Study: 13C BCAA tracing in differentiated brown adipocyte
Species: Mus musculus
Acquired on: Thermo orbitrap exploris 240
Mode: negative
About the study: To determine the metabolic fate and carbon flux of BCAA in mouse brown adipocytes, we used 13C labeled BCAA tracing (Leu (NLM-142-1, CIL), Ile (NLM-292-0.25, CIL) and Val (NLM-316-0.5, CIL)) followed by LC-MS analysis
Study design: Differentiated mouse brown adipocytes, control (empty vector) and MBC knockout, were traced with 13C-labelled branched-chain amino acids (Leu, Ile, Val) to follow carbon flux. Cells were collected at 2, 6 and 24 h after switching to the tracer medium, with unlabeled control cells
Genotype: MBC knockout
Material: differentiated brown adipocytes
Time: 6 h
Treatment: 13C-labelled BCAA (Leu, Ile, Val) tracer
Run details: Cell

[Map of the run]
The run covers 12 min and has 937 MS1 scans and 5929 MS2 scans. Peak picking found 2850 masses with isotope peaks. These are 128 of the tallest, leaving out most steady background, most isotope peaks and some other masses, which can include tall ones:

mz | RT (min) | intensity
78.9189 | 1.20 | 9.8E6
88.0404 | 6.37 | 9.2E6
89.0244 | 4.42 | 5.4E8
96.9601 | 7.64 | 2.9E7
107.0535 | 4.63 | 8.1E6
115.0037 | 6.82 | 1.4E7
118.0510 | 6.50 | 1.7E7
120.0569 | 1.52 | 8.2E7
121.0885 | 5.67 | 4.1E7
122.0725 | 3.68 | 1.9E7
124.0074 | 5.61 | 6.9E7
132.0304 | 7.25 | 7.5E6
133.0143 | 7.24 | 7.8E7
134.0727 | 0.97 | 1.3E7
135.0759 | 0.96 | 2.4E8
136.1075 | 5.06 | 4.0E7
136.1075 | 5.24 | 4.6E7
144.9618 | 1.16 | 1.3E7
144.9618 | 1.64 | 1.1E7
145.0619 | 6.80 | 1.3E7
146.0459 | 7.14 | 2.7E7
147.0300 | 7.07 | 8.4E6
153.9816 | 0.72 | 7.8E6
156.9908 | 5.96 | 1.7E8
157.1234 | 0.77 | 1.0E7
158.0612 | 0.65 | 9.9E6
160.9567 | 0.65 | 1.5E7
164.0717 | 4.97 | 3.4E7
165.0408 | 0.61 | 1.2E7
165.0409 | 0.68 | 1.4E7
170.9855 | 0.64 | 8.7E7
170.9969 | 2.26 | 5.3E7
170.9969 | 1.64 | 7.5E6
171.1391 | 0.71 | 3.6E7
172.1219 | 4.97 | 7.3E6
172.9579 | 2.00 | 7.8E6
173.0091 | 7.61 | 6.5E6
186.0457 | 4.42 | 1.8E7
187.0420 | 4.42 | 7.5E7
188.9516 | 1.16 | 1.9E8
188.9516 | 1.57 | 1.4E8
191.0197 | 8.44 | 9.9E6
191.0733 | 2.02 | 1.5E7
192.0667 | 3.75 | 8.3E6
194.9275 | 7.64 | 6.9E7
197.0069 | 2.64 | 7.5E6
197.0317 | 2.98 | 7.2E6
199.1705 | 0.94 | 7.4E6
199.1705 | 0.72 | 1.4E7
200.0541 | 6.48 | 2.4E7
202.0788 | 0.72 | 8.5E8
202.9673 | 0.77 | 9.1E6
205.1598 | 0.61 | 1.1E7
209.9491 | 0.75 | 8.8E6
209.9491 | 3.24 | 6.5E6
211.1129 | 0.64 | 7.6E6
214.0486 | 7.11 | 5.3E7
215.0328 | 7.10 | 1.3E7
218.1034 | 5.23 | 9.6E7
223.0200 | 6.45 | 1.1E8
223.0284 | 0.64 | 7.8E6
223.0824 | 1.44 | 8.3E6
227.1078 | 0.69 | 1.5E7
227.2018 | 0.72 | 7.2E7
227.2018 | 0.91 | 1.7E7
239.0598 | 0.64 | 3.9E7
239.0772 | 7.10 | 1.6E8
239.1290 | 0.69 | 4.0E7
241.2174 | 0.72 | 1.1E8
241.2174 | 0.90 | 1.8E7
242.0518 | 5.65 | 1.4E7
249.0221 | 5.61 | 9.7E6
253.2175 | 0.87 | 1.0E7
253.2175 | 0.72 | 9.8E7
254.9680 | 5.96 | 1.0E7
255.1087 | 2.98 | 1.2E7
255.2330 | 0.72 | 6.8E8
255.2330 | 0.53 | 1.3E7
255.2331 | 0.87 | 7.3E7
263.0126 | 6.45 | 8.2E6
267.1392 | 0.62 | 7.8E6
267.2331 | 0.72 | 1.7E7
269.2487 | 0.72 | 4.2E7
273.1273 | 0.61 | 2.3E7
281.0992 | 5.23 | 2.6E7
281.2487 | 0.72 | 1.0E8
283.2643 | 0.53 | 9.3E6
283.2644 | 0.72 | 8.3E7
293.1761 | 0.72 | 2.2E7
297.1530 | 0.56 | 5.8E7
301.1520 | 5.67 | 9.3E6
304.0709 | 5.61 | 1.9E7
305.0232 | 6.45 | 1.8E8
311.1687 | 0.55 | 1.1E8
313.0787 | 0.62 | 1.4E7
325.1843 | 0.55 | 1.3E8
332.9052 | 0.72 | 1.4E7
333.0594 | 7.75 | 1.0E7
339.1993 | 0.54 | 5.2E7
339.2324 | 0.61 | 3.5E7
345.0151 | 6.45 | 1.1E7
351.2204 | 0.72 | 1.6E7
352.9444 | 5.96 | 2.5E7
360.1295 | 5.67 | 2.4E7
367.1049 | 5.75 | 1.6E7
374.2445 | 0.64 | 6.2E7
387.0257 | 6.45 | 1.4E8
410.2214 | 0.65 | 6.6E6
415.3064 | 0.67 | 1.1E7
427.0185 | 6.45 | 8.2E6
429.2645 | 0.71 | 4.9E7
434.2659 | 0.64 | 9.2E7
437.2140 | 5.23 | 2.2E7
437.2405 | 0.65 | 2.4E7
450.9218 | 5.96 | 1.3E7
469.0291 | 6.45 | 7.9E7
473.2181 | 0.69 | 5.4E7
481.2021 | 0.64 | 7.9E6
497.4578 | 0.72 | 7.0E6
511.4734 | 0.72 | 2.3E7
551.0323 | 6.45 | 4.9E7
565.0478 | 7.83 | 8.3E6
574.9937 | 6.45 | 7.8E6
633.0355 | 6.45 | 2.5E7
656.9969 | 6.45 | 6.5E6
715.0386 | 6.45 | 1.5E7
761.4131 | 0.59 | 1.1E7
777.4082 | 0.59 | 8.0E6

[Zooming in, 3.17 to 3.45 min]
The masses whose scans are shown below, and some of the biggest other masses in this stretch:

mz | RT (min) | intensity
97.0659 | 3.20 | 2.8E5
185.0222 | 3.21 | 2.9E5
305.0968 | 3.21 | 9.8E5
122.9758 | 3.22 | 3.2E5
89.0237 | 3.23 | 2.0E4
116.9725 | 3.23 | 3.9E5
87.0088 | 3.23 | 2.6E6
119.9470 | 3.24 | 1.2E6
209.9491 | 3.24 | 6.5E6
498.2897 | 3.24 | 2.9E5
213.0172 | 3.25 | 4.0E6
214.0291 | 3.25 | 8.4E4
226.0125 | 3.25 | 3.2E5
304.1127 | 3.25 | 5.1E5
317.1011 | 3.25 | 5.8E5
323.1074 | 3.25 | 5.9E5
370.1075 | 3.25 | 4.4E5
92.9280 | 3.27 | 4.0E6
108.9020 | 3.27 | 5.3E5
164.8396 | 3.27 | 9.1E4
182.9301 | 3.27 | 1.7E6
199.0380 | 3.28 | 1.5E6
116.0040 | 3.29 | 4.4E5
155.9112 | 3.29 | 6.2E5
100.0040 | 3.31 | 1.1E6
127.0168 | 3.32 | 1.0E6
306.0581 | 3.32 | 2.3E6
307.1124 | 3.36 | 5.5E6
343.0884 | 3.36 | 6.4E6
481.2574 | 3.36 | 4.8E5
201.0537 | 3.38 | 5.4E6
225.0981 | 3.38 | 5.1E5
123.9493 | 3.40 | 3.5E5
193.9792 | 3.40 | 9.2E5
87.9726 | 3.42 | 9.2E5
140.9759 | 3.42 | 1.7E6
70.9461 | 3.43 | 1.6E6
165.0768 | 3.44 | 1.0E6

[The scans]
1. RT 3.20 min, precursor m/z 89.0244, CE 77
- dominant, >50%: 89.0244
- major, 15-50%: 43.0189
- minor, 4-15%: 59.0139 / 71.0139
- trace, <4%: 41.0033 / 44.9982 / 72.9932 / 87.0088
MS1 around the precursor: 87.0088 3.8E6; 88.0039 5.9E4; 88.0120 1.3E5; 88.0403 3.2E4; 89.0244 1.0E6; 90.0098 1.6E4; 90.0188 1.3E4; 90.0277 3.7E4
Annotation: Level 3: C3H6O3 | [M-H]- | Lactic acid or isomer | CC(O)C(=O)O. Class: Hydroxy acids and derivatives.
Fragment ions: 89.0244 precursor | 71.0139 C3H3O2- loss of H2O | 44.9982 CHO2- loss of C2H4O | 43.0189 C2H3O- loss of CH2O2 | 41.0033 C2HO- loss of CH4O2

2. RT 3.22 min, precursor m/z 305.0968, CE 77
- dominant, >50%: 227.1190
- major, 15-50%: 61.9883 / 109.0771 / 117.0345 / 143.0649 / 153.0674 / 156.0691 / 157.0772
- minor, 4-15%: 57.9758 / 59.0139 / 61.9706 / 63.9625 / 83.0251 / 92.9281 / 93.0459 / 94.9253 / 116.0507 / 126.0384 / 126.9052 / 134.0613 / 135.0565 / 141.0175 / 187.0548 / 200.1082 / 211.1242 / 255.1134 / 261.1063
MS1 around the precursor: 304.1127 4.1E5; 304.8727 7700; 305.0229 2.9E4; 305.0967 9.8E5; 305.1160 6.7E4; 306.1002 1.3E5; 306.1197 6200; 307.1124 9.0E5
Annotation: The ion is C15H17N2O3S-.
Fragment ions: 261.1063 C14H17N2OS- loss of CO2 | 255.1134 C15H15N2O2- loss of H2OS | 227.1190 C14H15N2O- loss of CH2O2S | 211.1242 C14H15N2- loss of CH2O3S | 200.1082 C13H14NO- | 187.0548 C7H11N2O2S- | 157.0772 C10H9N2- | 156.0691 C10H8N2-• | 153.0674 C7H9N2O2- | 143.0649 C6H11N2S- | 135.0565 C7H7N2O- | 134.0613 C8H8NO- | 126.0384 C6H8NS- | 117.0345 C8H5O- | 116.0507 C8H6N- | 109.0771 C6H9N2- | 93.0459 C5H5N2- | 83.0251 C3H3N2O- | 59.0139 C2H3O2- | 57.9758 CNS-

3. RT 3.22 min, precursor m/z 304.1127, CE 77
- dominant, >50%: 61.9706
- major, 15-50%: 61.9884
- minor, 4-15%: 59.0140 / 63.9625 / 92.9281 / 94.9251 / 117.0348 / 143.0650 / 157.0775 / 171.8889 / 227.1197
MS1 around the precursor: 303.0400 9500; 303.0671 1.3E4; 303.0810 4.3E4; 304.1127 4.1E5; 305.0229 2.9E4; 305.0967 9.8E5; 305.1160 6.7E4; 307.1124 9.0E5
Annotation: Tentative composition C15H18N3O2S-.
Fragment ions: 227.1197 C14H15N2O- loss of CH3NOS | 157.0775 C10H9N2- | 143.0650 C6H11N2S- | 117.0348 C8H5O- | 59.0140 C2H3O2-

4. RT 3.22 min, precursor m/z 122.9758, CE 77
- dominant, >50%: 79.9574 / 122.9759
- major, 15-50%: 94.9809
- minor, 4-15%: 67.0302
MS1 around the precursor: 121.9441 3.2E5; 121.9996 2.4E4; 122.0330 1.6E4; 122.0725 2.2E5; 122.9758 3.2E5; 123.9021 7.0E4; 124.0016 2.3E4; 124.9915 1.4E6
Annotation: C2H3O4S-; most likely C2H4O4S as [M-H]-. No structure assigned. Likely class: Organic sulfonic acids and derivatives.
Structure candidates for C2H4O4S [M-H]-, most likely first: 48% Sulfoacetaldehyde, O=CCS(=O)(=O)O | 4% oxirane-2-sulfonic acid, O=S(=O)(O)C1CO1 | 48% other
Fragment ions: 122.9759 precursor | 94.9809 CH3O3S- loss of CO

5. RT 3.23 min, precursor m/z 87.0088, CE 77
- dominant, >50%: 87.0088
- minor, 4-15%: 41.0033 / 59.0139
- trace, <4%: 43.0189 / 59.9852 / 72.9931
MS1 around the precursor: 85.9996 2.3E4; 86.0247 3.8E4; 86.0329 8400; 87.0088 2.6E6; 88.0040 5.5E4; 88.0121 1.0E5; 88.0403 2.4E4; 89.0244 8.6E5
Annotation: The ion is C3H3O3-.
Fragment ions: 87.0088 precursor | 72.9931 C2HO3- loss of CH2 | 59.0139 C2H3O2- loss of CO | 43.0189 C2H3O- loss of CO2 | 41.0033 C2HO- loss of CH2O2

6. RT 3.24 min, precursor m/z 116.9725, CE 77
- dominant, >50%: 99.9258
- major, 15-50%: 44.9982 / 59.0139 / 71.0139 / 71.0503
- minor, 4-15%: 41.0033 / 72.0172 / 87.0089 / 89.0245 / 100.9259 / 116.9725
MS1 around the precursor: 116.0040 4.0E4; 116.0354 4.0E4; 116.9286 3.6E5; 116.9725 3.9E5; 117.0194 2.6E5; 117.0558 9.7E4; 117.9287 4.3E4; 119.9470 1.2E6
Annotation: Formula: undetermined. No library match. The spectrum may be mixed.

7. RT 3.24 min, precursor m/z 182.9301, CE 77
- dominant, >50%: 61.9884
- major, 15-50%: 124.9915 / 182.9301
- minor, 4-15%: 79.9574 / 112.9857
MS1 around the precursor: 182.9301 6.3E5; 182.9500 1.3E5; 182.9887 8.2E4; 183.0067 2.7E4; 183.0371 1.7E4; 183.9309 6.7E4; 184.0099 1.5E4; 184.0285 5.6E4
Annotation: Reads as inorganic or metal-containing ion. A better scan would help confirm this.

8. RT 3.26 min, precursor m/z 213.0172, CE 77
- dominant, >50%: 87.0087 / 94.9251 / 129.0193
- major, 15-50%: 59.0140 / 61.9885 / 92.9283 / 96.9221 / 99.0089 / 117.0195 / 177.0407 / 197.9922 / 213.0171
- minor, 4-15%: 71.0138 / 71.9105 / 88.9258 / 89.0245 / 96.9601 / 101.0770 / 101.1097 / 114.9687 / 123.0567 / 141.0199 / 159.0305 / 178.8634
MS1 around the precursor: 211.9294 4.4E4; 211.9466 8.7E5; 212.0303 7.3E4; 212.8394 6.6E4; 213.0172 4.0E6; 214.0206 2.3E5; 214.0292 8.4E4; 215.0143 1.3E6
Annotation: The ion is C6H10ClO6-.
Fragment ions: 213.0171 precursor | 177.0407 C6H9O6- loss of HCl | 159.0305 C6H7O5- | 141.0199 C6H5O4- | 129.0193 C5H5O4- | 117.0195 C4H5O4- loss of C2H5ClO2 | 99.0089 C4H3O3- | 89.0245 C3H5O3- | 87.0087 C3H3O3- | 71.0138 C3H3O2- | 59.0140 C2H3O2-

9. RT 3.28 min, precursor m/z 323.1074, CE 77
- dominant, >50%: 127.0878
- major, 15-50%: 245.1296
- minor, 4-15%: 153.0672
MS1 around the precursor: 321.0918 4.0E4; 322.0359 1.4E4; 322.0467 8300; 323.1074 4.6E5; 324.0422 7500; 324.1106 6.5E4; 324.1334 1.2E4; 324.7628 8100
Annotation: Tentative composition C15H19N2O4S-.
Structure candidates for C15H20N2O4S [M-H]-, most likely first: 14% CC(C)(S)C(NC(=O)CNC(=O)Cc1ccccc1)C(=O)O (in silico) | 86% other
Fragment ions: 245.1296 C14H17N2O2- loss of CH2O2S | 153.0672 C7H9N2O2- | 127.0878 C6H11N2O-

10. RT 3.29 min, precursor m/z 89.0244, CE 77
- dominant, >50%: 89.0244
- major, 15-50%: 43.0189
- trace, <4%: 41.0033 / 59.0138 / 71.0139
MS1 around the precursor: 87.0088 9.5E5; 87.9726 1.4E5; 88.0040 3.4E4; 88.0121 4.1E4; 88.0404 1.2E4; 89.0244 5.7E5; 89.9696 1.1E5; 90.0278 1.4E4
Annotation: Appears at about the same time as scan 8, whose fragments include this mass, so it may be a piece broken off in the ion source. From this scan alone: The ion is C3H5O3-. May be an in-source fragment.
Fragment ions: 89.0244 precursor | 71.0139 C3H3O2- loss of H2O | 59.0138 C2H3O2- loss of CH2O | 43.0189 C2H3O- loss of CH2O2 | 41.0033 C2HO- loss of CH4O2

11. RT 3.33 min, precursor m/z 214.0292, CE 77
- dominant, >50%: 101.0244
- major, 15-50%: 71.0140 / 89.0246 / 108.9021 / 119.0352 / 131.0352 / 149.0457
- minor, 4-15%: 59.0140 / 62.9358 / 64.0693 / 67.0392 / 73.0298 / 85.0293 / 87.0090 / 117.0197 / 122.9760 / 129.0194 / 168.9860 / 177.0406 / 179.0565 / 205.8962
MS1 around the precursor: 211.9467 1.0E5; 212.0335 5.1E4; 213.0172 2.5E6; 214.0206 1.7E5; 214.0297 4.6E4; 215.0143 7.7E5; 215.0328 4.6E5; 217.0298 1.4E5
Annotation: Small ions: 101.0244 C4H5O3-, 87.0090 C3H3O3-, 85.0293 C4H5O2-, 73.0298 C3H5O2-, 71.0140 C3H3O2-, 59.0140 C2H3O2-. Formula: undetermined. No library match. The spectrum may be mixed.

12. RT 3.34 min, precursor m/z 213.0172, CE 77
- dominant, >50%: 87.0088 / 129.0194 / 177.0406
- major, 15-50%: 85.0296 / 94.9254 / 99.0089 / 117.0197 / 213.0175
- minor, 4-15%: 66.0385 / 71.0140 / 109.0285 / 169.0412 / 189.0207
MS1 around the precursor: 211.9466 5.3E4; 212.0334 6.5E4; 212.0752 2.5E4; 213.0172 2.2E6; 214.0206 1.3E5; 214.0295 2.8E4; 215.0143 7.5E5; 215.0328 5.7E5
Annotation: The ion is C6H10ClO6-.
Structure candidates, most likely first: 13% 2-hydroxy-2-[(1R,2R)-1,2,3-trihydroxypropyl]propanedial, O=CC(O)(C=O)C(O)C(O)CO as [M+Cl]- | 6% Glucosone, O=CC(=O)C(O)C(O)C(O)CO as [M+Cl]- | 4% 2,3,4-trihydroxy-5-(hydroxymethyl)oxolane-2-carbaldehyde, O=CC1(O)OC(CO)C(O)C1O as [M+Cl]- | 4% 4-chloro-2,3,4,5,6-pentahydroxyhexanal, O=CC(O)C(O)C(O)(Cl)C(O)CO as [M-H]- | 73% other
Fragment ions: 213.0175 precursor | 177.0406 C6H9O6- loss of HCl | 129.0194 C5H5O4- | 117.0197 C4H5O4- loss of C2H5ClO2 | 99.0089 C4H3O3- | 87.0088 C3H3O3- | 85.0296 C4H5O2- | 71.0140 C3H3O2-

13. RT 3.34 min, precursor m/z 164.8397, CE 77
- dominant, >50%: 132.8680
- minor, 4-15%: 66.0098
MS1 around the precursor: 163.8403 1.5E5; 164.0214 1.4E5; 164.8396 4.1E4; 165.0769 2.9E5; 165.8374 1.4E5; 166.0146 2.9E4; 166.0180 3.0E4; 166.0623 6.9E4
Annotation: Reads as inorganic or metal-containing ion. The spectrum may be mixed.

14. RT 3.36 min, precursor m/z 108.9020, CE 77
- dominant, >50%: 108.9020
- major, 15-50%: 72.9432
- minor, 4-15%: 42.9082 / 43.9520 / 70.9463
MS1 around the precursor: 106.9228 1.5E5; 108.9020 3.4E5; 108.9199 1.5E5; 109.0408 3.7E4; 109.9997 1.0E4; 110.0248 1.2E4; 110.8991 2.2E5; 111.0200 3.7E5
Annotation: Reads as inorganic or metal-containing ion.

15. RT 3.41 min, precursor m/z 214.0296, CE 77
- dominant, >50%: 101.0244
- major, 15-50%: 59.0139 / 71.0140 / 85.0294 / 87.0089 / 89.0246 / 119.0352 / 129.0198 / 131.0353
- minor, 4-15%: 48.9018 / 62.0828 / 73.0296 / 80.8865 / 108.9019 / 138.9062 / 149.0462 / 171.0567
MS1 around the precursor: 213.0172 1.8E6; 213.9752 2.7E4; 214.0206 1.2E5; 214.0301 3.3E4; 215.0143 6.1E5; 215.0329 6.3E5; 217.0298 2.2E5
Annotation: Small ions: 101.0244 C4H5O3-, 87.0089 C3H3O3-, 85.0294 C4H5O2-, 73.0296 C3H5O2-, 71.0140 C3H3O2-, 59.0139 C2H3O2-. Formula: undetermined. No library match. The spectrum may be mixed.

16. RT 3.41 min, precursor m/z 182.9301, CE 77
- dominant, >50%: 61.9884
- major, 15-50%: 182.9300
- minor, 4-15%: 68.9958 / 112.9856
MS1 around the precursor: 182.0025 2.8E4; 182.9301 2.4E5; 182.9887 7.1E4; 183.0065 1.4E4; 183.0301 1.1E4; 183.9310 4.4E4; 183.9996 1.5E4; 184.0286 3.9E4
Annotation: Reads as inorganic or metal-containing ion.

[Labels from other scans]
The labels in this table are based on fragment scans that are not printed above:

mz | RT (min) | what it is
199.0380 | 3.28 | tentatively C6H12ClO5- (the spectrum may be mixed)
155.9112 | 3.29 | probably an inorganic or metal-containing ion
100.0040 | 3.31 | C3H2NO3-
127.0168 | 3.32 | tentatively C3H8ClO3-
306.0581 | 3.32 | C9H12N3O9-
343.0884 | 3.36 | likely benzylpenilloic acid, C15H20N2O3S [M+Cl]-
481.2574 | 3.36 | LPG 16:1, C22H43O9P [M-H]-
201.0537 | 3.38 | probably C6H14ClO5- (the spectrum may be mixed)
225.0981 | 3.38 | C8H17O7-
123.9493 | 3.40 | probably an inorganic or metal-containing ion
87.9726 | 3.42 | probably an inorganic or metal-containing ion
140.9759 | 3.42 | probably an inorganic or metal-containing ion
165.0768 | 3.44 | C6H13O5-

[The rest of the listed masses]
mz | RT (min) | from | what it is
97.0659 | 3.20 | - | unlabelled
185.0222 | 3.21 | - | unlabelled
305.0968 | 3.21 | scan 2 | C15H17N2O3S-
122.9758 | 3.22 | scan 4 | probably C2H4O4S [M-H]-
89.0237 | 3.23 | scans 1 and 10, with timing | tentatively Lactic acid or an isomer, C3H6O3 [M-H]-, though it may just be an in-source fragment of the molecule that gives 213.0172 (C6H10ClO6-)
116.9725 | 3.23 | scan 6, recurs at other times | unlabelled (perhaps background, or a peak's tail)
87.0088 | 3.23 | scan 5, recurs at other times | C3H3O3- (perhaps background, or a peak's tail)
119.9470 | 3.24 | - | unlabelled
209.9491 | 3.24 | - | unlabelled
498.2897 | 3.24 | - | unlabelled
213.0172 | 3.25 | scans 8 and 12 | C6H10ClO6-
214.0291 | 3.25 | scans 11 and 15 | unlabelled
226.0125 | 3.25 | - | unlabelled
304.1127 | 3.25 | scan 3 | tentatively C15H18N3O2S-
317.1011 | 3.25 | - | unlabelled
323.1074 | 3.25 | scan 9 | tentatively C15H19N2O4S-
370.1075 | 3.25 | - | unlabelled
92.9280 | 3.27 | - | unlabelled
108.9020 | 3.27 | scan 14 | probably an inorganic or metal-containing ion
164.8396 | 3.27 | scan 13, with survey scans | probably an isotope peak of 162.8425
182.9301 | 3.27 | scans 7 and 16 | probably an inorganic or metal-containing ion
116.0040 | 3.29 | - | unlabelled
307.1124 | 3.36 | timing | probably [M-H]- of the molecule that gives 343.0884 (likely benzylpenilloic acid)
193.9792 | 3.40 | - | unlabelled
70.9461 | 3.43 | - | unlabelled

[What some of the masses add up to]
- At 3.36 min, 2 masses probably come from one molecule, likely benzylpenilloic acid (C15H20N2O3S): 343.0884 [M+Cl]- and 307.1124 [M-H]-.